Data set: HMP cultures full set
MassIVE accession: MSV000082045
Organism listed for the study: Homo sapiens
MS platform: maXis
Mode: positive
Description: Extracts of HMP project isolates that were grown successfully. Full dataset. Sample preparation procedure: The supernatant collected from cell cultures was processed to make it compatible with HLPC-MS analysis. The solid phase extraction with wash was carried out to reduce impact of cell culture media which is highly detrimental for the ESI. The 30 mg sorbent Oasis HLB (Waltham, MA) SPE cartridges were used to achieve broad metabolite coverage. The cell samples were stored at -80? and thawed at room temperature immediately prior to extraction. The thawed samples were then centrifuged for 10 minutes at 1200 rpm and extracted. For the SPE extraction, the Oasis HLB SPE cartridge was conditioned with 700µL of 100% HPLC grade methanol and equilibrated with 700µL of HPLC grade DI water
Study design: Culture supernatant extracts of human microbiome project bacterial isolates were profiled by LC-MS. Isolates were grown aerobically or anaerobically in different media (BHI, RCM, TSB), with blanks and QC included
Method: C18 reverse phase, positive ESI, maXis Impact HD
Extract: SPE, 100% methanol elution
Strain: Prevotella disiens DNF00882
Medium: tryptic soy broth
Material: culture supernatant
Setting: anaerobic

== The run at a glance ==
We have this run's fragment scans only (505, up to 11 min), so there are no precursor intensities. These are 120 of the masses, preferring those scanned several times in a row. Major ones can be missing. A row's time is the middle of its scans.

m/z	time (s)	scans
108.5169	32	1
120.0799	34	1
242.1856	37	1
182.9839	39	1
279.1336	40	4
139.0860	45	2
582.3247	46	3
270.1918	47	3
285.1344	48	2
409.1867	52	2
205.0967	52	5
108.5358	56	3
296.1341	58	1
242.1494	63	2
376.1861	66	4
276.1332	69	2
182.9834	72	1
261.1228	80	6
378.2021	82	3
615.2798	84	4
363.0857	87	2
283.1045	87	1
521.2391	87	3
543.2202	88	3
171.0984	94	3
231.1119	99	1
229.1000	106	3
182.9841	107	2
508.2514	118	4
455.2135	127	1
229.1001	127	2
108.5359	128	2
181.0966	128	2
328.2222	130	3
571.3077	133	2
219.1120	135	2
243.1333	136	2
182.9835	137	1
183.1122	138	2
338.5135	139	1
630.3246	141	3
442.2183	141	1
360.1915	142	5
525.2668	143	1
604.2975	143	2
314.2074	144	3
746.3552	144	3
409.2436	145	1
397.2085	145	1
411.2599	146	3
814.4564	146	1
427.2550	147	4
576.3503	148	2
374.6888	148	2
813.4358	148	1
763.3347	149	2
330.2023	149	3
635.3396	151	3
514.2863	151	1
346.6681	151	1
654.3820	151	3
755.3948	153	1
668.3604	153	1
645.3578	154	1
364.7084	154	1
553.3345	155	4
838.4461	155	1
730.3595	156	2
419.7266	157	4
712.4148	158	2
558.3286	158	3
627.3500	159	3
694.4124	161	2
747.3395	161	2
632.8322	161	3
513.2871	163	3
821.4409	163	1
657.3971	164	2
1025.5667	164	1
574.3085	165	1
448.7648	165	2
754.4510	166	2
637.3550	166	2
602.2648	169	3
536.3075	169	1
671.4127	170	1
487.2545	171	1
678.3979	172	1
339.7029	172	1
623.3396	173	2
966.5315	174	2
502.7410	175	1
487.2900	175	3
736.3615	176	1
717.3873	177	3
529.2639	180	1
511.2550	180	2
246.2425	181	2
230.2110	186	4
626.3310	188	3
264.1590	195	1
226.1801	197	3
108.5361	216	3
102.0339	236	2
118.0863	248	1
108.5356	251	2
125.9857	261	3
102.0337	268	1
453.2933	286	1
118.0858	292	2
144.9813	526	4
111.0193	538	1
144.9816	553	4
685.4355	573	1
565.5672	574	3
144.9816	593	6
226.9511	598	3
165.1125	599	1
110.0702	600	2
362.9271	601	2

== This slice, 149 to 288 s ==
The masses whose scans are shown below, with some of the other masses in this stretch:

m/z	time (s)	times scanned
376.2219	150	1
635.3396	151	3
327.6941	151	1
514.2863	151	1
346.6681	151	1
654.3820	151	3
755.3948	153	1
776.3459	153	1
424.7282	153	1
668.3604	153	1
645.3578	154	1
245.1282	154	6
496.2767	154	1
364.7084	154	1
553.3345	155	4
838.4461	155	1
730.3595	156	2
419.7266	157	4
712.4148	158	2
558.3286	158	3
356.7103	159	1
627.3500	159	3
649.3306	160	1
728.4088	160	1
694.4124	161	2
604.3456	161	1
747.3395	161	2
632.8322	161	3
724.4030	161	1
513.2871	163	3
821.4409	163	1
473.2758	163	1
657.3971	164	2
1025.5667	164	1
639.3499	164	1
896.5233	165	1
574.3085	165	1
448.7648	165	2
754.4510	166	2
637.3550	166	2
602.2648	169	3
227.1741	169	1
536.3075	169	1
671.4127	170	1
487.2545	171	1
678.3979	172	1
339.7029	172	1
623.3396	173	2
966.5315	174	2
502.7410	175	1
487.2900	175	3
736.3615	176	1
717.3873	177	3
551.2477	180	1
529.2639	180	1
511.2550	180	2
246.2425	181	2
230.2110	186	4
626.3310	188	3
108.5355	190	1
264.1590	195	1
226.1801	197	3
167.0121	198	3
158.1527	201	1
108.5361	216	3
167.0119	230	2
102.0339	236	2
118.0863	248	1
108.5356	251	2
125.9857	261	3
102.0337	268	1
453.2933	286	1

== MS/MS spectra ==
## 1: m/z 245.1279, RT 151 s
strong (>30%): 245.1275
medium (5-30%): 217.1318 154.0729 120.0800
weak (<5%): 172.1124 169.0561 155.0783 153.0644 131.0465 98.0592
Composition C14H17N2O2+; not identified further.
Peak assignments: 98.0592 C5H8NO+ | 120.0800 C8H10N+ | 153.0644 C7H9N2O2+ loss of C7H8 | 154.0729 C7H10N2O2+• | 172.1124 C12H14N+ loss of C2H3NO2 | 217.1318 C13H17N2O+ loss of CO | 245.1275 C14H17N2O2+ precursor

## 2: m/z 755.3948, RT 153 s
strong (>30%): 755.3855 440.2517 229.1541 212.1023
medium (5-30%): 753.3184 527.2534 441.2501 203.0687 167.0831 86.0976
Ion C33H55N8O12+, likely [M+H]+ of C33H54N8O12; structure open. A better scan would help confirm this.
Peak assignments: 203.0687 C12H11O3+ | 212.1023 C9H14N3O3+ | 229.1541 C11H21N2O3+

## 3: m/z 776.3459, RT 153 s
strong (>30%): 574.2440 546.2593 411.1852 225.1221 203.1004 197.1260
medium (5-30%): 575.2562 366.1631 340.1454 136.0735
Ion C35H50N7O13+, likely [M+H]+ of C35H49N7O13; structure open. Likely class: Polypeptides.
Peak assignments: 197.1260 C8H15N5O+• | 225.1221 C11H17N2O3+

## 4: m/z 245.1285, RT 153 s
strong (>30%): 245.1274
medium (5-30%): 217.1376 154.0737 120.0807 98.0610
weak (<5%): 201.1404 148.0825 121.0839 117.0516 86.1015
Ion C14H17N2O2+, likely [M+H]+ of C14H16N2O2; structure open.

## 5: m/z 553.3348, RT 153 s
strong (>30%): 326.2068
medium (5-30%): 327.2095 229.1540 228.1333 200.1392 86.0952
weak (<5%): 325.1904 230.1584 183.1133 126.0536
[M+H]+ of C26H44N6O7; a weak lead is CCC(C)C(NC(=O)C(N)CC(N)=O)C(=O)N1CCCC1C(=O)N1CCCC1C(=O)NC(CC(C)C)C(=O)O or something close to it. Likely class: Polypeptides.
Peak assignments: 86.0952 C5H12N+ | 200.1392 C9H18N3O2+ | 228.1333 C10H18N3O3+ | 229.1540 C11H21N2O3+ | 326.2068 C16H28N3O4+

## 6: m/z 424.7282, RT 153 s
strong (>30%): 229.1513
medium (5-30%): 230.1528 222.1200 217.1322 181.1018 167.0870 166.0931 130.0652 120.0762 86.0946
By mass alone: 130.0652 C9H8N+. Often a marker: 130.0652 (indole methylene); isomers are possible.

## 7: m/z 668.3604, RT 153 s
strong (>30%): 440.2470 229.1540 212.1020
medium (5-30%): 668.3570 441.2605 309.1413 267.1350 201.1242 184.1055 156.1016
Ion C30H50N7O10+, likely [M+H]+ of C30H49N7O10; structure open. Likely class: Peptidomimetics. A better scan would help confirm this.
Peak assignments: 156.1016 C8H14NO2+ | 184.1055 C6H12N6O+• | 201.1242 C9H17N2O3+ | 212.1020 C9H14N3O3+ | 229.1540 C11H21N2O3+ | 668.3570 C30H50N7O10+ precursor

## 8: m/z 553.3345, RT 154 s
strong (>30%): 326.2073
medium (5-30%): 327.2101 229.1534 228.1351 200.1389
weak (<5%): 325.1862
[M+H]+ of C26H44N6O7; a weak lead is CCC(C)C(NC(=O)C(N)CC(N)=O)C(=O)N1CCCC1C(=O)N1CCCC1C(=O)NC(CC(C)C)C(=O)O or something close to it. Likely class: Polypeptides.
Peak assignments: 200.1389 C9H18N3O2+ | 229.1534 C11H21N2O3+ | 326.2073 C16H28N3O4+

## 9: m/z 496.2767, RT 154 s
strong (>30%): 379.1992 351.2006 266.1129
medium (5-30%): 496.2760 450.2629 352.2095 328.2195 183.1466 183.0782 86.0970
Ion C23H38N5O7+, likely [M+H]+ of C23H37N5O7; structure open. Likely class: Polypeptides.
Peak assignments: 86.0970 C5H12N+ | 266.1129 C12H16N3O4+ | 328.2195 C11H30N5O6+ | 351.2006 C17H27N4O4+ | 496.2760 C23H38N5O7+ precursor
Chance of each structure for C23H37N5O7 [M+H]+: 0.15 CCC(C)C(NC(=O)C1CCCN1C(=O)CNC(=O)C1CCC(=O)N1)C(=O)NC(C(=O)O)C(C)C (in silico) | 0.04 CC(C)CC(NC(=O)C1CCCN1C(=O)CNC(=O)C1CCC(=O)N1)C(=O)NC(C(=O)O)C(C)C (in silico) | 0.81 other

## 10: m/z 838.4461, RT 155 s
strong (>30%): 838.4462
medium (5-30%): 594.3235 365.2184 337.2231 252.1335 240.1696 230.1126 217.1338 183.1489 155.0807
Ion C41H60N9O10+, likely [M+H]+ of C41H59N9O10; structure open.
Peak assignments: 155.0807 C7H11N2O2+ | 183.1489 C10H19N2O+ | 217.1338 C13H17N2O+ | 240.1696 C12H22N3O2+ | 252.1335 C12H18N3O3+ | 838.4462 C41H60N9O10+ precursor
Chance of each structure for C41H59N9O10 [M+H]+: 0.43 CCC(C)C(NC(=O)C1CCCN1C(=O)CNC(=O)C1CCCN1C(=O)C(Cc1ccccc1)NC(=O)C1CCCN1)C(=O)N1CCCC1C(=O)NC(CC(N)=O)C(=O)O | 0.03 CC(C)CC(NC(=O)C1CCCN1C(=O)CNC(=O)C1CCCN1C(=O)C(Cc1ccccc1)NC(=O)C1CCCN1)C(=O)N1CCCC1C(=O)NC(CC(N)=O)C(=O)O (in silico) | 0.54 other

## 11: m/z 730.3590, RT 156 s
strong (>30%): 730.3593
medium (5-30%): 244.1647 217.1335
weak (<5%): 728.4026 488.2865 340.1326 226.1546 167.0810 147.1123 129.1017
Ion C35H52N7O8S+, likely [M+H]+ of C35H51N7O8S; structure open.
Peak assignments: 129.1017 C6H13N2O+ | 147.1123 C6H15N2O2+ | 167.0810 C8H11N2O2+ | 217.1335 C13H17N2O+ | 226.1546 C11H20N3O2+ | 244.1647 C11H22N3O3+ | 730.3593 C35H52N7O8S+ precursor

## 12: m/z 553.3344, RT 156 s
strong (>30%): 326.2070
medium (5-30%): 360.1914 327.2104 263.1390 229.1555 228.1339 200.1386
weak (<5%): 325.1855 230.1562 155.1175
[M+H]+ of C26H44N6O7; a weak lead is CCC(C)C(NC(=O)C(N)CC(N)=O)C(=O)N1CCCC1C(=O)N1CCCC1C(=O)NC(CC(C)C)C(=O)O or something close to it.
Peak assignments: 200.1386 C9H18N3O2+ | 228.1339 C10H18N3O3+ | 229.1555 C11H21N2O3+ | 263.1390 C14H19N2O3+ | 326.2070 C16H28N3O4+ | 360.1914 C19H26N3O4+
Chance of each structure for C26H44N6O7 [M+H]+: 0.36 CCC(C)C(NC(=O)C(N)CC(N)=O)C(=O)N1CCCC1C(=O)N1CCCC1C(=O)NC(CC(C)C)C(=O)O | 0.05 CCC(C)C(NC(=O)C1CCCN1C(=O)C1CCCN1C(=O)C(NC(=O)C(N)CC(N)=O)C(C)CC)C(=O)O (in silico) | 0.03 CC(C)CC(NC(=O)C1CCCN1C(=O)C1CCCN1C(=O)C(NC(=O)C(N)CCC(N)=O)C(C)C)C(=O)O (in silico) | 0.56 other

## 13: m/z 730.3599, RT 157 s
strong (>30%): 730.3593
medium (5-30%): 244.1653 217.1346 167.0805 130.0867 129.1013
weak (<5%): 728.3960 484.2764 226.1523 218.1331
Ion C35H52N7O8S+, likely [M+H]+ of C35H51N7O8S; structure open.
Peak assignments: 129.1013 C6H13N2O+ | 130.0867 C6H12NO2+ | 167.0805 C8H11N2O2+ | 226.1523 C9H18N6O+• | 244.1653 C11H22N3O3+ | 730.3593 C35H52N7O8S+ precursor
Chance of each structure: 0.12 CSCCC(NC(=O)C(N)CCC(=O)O)C(=O)N1CCCC1C(=O)NC(Cc1ccccc1)C(=O)N1CCCC1C(=O)NC(CCCCN)C(=O)O as [M+H-H2O]+ | 0.10 CSCCC(NC(=O)C1CCC(=O)N1)C(=O)N1CCCC1C(=O)NC(Cc1ccccc1)C(=O)N1CCCC1C(=O)NC(CCCCN)C(=O)O as [M+H]+ (in silico) | 0.78 other

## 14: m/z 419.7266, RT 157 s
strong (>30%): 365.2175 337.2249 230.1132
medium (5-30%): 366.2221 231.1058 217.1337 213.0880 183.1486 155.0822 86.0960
By mass alone: 86.0960 C5H12N+.

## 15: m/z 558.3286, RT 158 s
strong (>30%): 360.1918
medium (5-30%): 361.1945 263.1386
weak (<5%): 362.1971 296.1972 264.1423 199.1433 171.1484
Likely CC(C)C(N)C(=O)NC(C(=O)N1CCCC1C(=O)N1CCCC1C(=O)NC(Cc1ccccc1)C(=O)O)C(C)C or a close isomer (C29H43N5O6, [M+H]+).
Peak assignments: 263.1386 C14H19N2O3+ | 360.1918 C19H26N3O4+

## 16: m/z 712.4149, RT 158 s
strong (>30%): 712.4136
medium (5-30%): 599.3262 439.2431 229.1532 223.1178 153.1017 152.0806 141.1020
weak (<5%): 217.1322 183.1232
No annotation.

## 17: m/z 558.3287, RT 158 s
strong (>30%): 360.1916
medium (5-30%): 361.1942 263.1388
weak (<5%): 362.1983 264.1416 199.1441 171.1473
Likely CC(C)C(N)C(=O)NC(C(=O)N1CCCC1C(=O)N1CCCC1C(=O)NC(Cc1ccccc1)C(=O)O)C(C)C or a close isomer (C29H43N5O6, [M+H]+).
Peak assignments: 263.1388 C14H19N2O3+ | 360.1916 C19H26N3O4+

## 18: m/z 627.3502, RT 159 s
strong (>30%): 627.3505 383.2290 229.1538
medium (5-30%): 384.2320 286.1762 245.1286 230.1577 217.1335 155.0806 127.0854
Likely Isoleucine, L-prolyl-phenylalanyl-prolylglycyl-prolyl-, CCC(C)C(NC(=O)C1CCCN1C(=O)CNC(=O)C1CCCN1C(=O)C(Cc1ccccc1)NC(=O)C1CCCN1)C(=O)O or a close isomer (C32H46N6O7, [M+H]+).
Peak assignments: 127.0854 C6H11N2O+ | 155.0806 C7H11N2O2+ | 217.1335 C13H17N2O+ | 229.1538 C11H21N2O3+ | 245.1286 C14H17N2O2+ | 286.1762 C13H24N3O4+ | 627.3505 C32H47N6O7+ precursor

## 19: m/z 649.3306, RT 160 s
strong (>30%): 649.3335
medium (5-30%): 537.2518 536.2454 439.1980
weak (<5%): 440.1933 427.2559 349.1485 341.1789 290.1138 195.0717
Appears at about the same time as scan 18, and together they fit one molecule, C32H46N6O7, as [M+H]+ there and [M+Na]+ here. [M+Na]+ of C32H46N6O7; a weak lead is Isoleucine, L-prolyl-phenylalanyl-prolylglycyl-prolyl-, CCC(C)C(NC(=O)C1CCCN1C(=O)CNC(=O)C1CCCN1C(=O)C(Cc1ccccc1)NC(=O)C1CCCN1)C(=O)O or something close to it. Likely class: Polypeptides. Another ion of the same compound would help confirm this.
Peak assignments: 195.0717 C4H11N4O5+ | 537.2518 C28H38N2NaO7+ | 649.3335 C32H46N6NaO7+ precursor

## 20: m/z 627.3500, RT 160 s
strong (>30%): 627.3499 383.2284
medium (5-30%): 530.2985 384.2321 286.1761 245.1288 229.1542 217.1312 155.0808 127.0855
[M+H]+ of C32H46N6O7; a weak lead is Isoleucine, L-prolyl-phenylalanyl-prolylglycyl-prolyl-, CCC(C)C(NC(=O)C1CCCN1C(=O)CNC(=O)C1CCCN1C(=O)C(Cc1ccccc1)NC(=O)C1CCCN1)C(=O)O or something close to it.
Peak assignments: 127.0855 C6H11N2O+ | 155.0808 C7H11N2O2+ | 229.1542 C11H21N2O3+ | 245.1288 C14H17N2O2+ | 286.1761 C13H24N3O4+ | 383.2284 C18H31N4O5+ | 627.3499 C32H47N6O7+ precursor

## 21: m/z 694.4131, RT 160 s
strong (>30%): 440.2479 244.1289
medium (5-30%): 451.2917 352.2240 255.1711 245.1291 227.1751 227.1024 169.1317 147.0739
Ion C33H56N7O9+, likely [M+H]+ of C33H55N7O9; structure open.
Peak assignments: 227.1751 C12H23N2O2+ | 245.1291 C14H17N2O2+ | 255.1711 C13H23N2O3+

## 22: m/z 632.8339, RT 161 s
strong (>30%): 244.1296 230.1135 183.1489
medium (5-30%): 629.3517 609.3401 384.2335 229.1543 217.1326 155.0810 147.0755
By mass alone: 147.0755 C5H11N2O3+.

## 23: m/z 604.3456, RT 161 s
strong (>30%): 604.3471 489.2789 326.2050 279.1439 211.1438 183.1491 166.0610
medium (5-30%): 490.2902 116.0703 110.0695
Ion C29H46N7O7+, likely [M+H]+ of C29H45N7O7; structure open.
Peak assignments: 116.0703 C5H10NO2+ | 166.0610 C7H8N3O2+ | 183.1491 C10H19N2O+ | 211.1438 C11H19N2O2+ | 489.2789 C24H37N6O5+ | 604.3471 C29H46N7O7+ precursor

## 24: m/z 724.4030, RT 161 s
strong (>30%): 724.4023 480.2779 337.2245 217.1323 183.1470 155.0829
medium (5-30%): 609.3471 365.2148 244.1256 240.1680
Ion C37H54N7O8+, likely [M+H]+ of C37H53N7O8; structure open. Likely class: Polypeptides. A better scan would help confirm this.
Peak assignments: 217.1323 C13H17N2O+ | 240.1680 C10H20N6O+• | 244.1256 C5H18N5O6+ | 724.4023 C37H54N7O8+ precursor
Chance of each structure for C37H53N7O8 [M+H]+: 0.12 CCC(C)C(NC(=O)C1CCCN1C(=O)CNC(=O)C1CCCN1C(=O)C(Cc1ccccc1)NC(=O)C1CCCN1)C(=O)N1CCCC1C(=O)O (in silico) | 0.88 other

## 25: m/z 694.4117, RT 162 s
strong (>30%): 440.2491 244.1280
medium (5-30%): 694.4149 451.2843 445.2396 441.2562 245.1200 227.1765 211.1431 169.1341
Ion C33H56N7O9+, likely [M+H]+ of C33H55N7O9; structure open. A better scan would help confirm this.
Peak assignments: 169.1341 C9H17N2O+ | 211.1431 C11H19N2O2+ | 227.1765 C12H23N2O2+ | 440.2491 C20H34N5O6+ | 694.4149 C33H56N7O9+ precursor

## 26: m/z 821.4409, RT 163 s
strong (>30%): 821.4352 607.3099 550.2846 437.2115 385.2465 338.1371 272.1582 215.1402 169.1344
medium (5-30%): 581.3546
Ion C38H61N8O12+, likely [M+H]+ of C38H60N8O12; structure open. A better scan would help confirm this.
Peak assignments: 215.1402 C13H17N3+• | 821.4352 C38H61N8O12+ precursor
Chance of each structure for C38H60N8O12 [M+H]+: 0.16 CC(C)CC(NC(=O)C(NC(=O)C1CCCN1C(=O)C(CCC(=O)O)NC(=O)C1CCC(=O)N1)C(C)C)C(=O)NCC(=O)N1CCCC1C(=O)NC(C(=O)O)C(C)C (in silico) | 0.84 other

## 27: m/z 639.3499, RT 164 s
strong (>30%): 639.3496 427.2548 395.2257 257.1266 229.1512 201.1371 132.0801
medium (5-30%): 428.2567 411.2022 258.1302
Ion C33H47N6O7+, likely [M+H]+ of C33H46N6O7; structure open. A better scan would help confirm this.
Peak assignments: 132.0801 C9H10N+ | 201.1371 C13H17N2+ | 257.1266 C15H17N2O2+ | 411.2022 C22H27N4O4+ | 639.3496 C33H47N6O7+ precursor

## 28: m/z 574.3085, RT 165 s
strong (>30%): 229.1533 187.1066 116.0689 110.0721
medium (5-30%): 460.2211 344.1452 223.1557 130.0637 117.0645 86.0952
By mass alone: 117.0645 C4H9N2O2+, 86.0952 C5H12N+. Often a marker: 86.0952 (leucine or isoleucine immonium); isomers are possible.

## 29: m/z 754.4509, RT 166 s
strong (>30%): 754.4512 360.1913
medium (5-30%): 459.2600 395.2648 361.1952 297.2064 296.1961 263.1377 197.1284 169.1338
Ion C39H60N7O8+, likely [M+H]+ of C39H59N7O8; structure open.
Peak assignments: 169.1338 C9H17N2O+ | 197.1284 C10H17N2O2+ | 263.1377 C14H19N2O3+ | 296.1961 C15H26N3O3+ | 754.4512 C39H60N7O8+ precursor
Chance of each structure for C39H59N7O8 [M+H]+: 0.20 CC(C)C(N)C(=O)N1CCCC1C(=O)NC(C(=O)NC(C(=O)N1CCCC1C(=O)N1CCCC1C(=O)NC(Cc1ccccc1)C(=O)O)C(C)C)C(C)C (in silico) | 0.80 other

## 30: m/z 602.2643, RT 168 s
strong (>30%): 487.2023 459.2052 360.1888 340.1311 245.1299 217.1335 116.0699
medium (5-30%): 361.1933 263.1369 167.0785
Ion C29H40N5O7S+, likely [M+H]+ of C29H39N5O7S; structure open. Likely class: Polypeptides.
Peak assignments: 116.0699 C5H10NO2+ | 217.1335 C13H17N2O+ | 340.1311 C15H22N3O4S+
Chance of each structure for C29H39N5O7S [M+H]+: 0.21 CSCCC(NC(=O)C1CCC(=O)N1)C(=O)N1CCCC1C(=O)NC(Cc1ccccc1)C(=O)N1CCCC1C(=O)O (in silico) | 0.79 other

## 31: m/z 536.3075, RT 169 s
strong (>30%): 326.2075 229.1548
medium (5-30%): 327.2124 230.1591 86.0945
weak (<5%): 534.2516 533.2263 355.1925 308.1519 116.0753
Ion C26H42N5O7+, likely [M+H]+ of C26H41N5O7; structure open.
Peak assignments: 229.1548 C11H21N2O3+ | 326.2075 C16H28N3O4+
Chance of each structure for C26H41N5O7 [M+H]+: 0.10 CCC(C)C(NC(=O)C1CCCN1C(=O)C1CCCN1C(=O)C(NC(=O)C1CCC(=O)N1)C(C)C)C(=O)O (in silico) | 0.06 CC(C)CC(NC(=O)C1CCCN1C(=O)C1CCCN1C(=O)C(NC(=O)C1CCC(=O)N1)C(C)C)C(=O)O (in silico) | 0.84 other

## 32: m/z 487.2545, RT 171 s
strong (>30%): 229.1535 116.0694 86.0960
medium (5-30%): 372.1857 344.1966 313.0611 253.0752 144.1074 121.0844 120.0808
Best ion formula, uncertain: C25H35N4O6+.
Peak assignments: 86.0960 C5H12N+ | 116.0694 C5H10NO2+ | 120.0808 C8H10N+ | 229.1535 C11H21N2O3+ | 344.1966 C19H26N3O3+
Chance of each structure for C25H34N4O6 [M+H]+: 0.05 CCC(C)C(NC(=O)C(Cc1ccccc1)NC(=O)C1CCC(=O)N1)C(=O)N1CCCC1C(=O)O (in silico) | 0.03 CCC(C)C(NC(=O)C1CCC(=O)N1)C(=O)NC(Cc1ccccc1)C(=O)N1CCCC1C(=O)O (in silico) | 0.03 CC(C)CC(NC(=O)C1CCC(=O)N1)C(=O)NC(Cc1ccccc1)C(=O)N1CCCC1C(=O)O (in silico) | 0.89 other

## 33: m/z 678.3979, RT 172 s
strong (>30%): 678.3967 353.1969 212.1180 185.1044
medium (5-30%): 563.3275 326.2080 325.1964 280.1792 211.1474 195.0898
Not annotated.

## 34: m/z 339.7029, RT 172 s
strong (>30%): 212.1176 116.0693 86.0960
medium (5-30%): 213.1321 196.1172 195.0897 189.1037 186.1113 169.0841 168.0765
By mass alone: 116.0693 C5H10NO2+, 86.0960 C5H12N+. Often a marker: 86.0960 (leucine or isoleucine immonium); isomers are possible.

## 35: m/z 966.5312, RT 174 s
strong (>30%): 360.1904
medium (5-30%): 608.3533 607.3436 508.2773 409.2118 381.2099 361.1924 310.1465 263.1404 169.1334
Best ion formula, uncertain: C48H72N9O12+. Another ion of the same compound would help confirm this.
Peak assignments: 169.1334 C9H17N2O+

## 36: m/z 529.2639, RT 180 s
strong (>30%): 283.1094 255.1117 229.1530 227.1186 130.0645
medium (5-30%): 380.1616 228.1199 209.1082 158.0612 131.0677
Best ion formula, uncertain: C27H37N4O7+. Another ion of the same compound would help confirm this.
Peak assignments: 130.0645 C9H8N+ | 209.1082 C14H13N2+ | 227.1186 C14H15N2O+ | 229.1530 C11H21N2O3+ | 255.1117 C15H15N2O2+

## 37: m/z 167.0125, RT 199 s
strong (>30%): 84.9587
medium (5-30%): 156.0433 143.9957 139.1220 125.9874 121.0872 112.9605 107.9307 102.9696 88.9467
Reads as inorganic or metal-containing ion.

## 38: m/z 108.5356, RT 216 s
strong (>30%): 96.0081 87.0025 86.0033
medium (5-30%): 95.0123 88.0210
Not annotated.

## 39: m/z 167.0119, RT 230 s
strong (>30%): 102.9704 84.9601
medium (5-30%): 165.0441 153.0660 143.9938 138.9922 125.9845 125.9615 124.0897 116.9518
Reads as inorganic or metal-containing ion. A better scan would help confirm this.

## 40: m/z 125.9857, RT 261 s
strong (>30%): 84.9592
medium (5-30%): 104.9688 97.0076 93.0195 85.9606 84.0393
Reads as inorganic or metal-containing ion.

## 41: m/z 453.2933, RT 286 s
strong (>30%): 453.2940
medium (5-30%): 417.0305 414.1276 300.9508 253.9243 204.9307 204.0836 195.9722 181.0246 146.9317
Best ion formula, uncertain: C22H42N2NaO6+. Another ion of the same compound would help confirm this.

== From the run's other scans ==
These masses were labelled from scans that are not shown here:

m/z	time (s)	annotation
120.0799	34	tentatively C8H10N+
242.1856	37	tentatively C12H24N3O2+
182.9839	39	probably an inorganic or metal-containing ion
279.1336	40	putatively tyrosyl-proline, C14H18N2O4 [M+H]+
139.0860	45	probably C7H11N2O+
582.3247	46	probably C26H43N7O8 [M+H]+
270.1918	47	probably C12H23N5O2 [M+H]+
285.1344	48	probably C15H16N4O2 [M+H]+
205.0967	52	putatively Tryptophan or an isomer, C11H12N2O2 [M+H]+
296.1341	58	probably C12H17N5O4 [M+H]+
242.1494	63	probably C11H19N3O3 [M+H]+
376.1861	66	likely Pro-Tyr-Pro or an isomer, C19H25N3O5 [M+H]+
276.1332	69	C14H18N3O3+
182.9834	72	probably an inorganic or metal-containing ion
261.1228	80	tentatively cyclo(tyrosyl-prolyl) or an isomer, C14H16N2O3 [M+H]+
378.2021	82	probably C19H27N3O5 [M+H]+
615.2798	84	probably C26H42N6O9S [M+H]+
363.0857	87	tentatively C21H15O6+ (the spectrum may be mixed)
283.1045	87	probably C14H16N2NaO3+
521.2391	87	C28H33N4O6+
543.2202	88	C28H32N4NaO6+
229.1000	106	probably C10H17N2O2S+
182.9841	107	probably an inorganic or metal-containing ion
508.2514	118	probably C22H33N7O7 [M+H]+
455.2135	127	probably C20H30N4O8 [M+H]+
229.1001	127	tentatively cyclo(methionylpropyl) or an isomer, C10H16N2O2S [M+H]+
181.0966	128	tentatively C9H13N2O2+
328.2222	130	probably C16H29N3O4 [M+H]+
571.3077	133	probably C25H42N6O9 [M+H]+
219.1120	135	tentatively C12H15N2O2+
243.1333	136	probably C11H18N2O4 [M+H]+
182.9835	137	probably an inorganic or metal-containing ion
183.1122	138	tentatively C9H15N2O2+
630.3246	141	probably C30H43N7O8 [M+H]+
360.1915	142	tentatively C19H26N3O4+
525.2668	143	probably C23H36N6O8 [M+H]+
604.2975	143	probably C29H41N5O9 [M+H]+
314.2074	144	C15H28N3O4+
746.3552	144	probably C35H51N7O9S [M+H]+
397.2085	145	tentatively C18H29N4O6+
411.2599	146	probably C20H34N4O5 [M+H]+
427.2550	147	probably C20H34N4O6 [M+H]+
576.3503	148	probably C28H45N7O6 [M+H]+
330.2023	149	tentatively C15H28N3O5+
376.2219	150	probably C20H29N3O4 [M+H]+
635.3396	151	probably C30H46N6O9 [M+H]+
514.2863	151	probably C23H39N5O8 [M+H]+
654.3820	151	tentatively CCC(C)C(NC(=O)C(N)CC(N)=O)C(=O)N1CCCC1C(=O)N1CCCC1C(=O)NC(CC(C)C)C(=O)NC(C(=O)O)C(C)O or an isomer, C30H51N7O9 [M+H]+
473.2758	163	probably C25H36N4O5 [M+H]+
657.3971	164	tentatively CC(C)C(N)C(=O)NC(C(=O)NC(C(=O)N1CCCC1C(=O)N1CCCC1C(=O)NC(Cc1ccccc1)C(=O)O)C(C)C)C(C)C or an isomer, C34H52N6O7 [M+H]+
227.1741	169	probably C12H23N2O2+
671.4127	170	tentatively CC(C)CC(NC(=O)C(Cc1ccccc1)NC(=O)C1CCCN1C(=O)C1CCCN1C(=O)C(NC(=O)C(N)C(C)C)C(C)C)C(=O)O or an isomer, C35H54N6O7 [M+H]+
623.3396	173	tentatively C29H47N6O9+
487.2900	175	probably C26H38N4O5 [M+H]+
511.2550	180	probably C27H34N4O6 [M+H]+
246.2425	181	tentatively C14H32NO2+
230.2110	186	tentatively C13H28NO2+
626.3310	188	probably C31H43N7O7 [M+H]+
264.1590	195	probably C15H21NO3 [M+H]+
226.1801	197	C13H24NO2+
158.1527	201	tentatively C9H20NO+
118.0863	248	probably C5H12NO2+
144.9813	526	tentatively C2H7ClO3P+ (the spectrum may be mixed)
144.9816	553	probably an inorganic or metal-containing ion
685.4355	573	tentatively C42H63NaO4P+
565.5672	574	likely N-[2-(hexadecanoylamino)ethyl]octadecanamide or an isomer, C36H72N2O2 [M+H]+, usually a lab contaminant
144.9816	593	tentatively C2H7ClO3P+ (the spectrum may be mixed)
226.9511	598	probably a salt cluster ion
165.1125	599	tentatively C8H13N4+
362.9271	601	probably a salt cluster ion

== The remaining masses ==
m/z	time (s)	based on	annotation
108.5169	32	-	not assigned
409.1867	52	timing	probably [2M+H]+ of the molecule that gives 205.0967 (putatively Tryptophan or an isomer)
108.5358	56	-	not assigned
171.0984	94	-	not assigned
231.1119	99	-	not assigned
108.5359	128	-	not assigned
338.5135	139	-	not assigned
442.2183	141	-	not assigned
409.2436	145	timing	probably [M+H-H2O]+ of the molecule that gives 427.2550 (C20H34N4O6)
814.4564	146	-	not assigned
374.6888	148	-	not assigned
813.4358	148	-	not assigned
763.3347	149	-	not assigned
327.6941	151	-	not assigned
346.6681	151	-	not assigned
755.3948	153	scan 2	probably C33H54N8O12 [M+H]+
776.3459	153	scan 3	probably C35H49N7O13 [M+H]+
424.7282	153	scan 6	not assigned
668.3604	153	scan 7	probably C30H49N7O10 [M+H]+
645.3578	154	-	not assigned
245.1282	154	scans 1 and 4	probably C14H16N2O2 [M+H]+
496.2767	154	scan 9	probably C23H37N5O7 [M+H]+
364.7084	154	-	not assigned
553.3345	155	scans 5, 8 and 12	tentatively CCC(C)C(NC(=O)C(N)CC(N)=O)C(=O)N1CCCC1C(=O)N1CCCC1C(=O)NC(CC(C)C)C(=O)O or an isomer, C26H44N6O7 [M+H]+
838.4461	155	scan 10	probably C41H59N9O10 [M+H]+
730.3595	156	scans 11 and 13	probably C35H51N7O8S [M+H]+
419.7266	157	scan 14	not assigned
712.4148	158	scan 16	not assigned
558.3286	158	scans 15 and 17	likely CC(C)C(N)C(=O)NC(C(=O)N1CCCC1C(=O)N1CCCC1C(=O)NC(Cc1ccccc1)C(=O)O)C(C)C or an isomer, C29H43N5O6 [M+H]+
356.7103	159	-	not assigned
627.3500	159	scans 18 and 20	likely Isoleucine, L-prolyl-phenylalanyl-prolylglycyl-prolyl- or an isomer, C32H46N6O7 [M+H]+
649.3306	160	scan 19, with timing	probably [M+Na]+ of the molecule that gives 627.3500 (C32H46N6O7)
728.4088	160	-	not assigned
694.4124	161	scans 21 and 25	probably C33H55N7O9 [M+H]+
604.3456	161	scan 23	probably C29H45N7O7 [M+H]+
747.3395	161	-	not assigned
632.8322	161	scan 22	not assigned
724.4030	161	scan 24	probably C37H53N7O8 [M+H]+
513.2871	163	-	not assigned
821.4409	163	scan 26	probably C38H60N8O12 [M+H]+
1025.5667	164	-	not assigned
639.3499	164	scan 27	probably C33H46N6O7 [M+H]+
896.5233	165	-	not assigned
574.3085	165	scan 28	not assigned
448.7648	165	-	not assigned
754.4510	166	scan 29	probably C39H59N7O8 [M+H]+
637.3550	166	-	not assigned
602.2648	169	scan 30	probably C29H39N5O7S [M+H]+
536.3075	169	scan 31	probably C26H41N5O7 [M+H]+
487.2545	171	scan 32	tentatively C25H35N4O6+
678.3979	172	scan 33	not assigned
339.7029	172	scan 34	not assigned
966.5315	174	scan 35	tentatively C48H72N9O12+
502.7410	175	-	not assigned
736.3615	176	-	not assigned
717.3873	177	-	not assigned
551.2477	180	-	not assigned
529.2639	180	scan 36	tentatively C27H37N4O7+
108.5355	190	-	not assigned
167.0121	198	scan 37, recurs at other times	probably an inorganic or metal-containing ion (perhaps background, or a peak's tail)
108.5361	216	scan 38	not assigned
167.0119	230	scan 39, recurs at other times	probably an inorganic or metal-containing ion (perhaps background, or a peak's tail)
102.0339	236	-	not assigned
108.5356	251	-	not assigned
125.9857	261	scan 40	probably an inorganic or metal-containing ion
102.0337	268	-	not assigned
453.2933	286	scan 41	tentatively C22H42N2NaO6+
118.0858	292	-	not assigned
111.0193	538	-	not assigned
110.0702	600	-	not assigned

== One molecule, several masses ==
- At 52 s, 2 masses probably come from one molecule, putatively Tryptophan or an isomer (C11H12N2O2): 205.0967 [M+H]+ and 409.1867 [2M+H]+.
- At 147 s, 2 masses probably come from one molecule, C20H34N4O6: 427.2550 [M+H]+ and 409.2436 [M+H-H2O]+.
- At 159 s, 2 masses probably come from one molecule, likely Isoleucine, L-prolyl-phenylalanyl-prolylglycyl-prolyl- or an isomer (C32H46N6O7): 627.3500 [M+H]+ and 649.3306 [M+Na]+.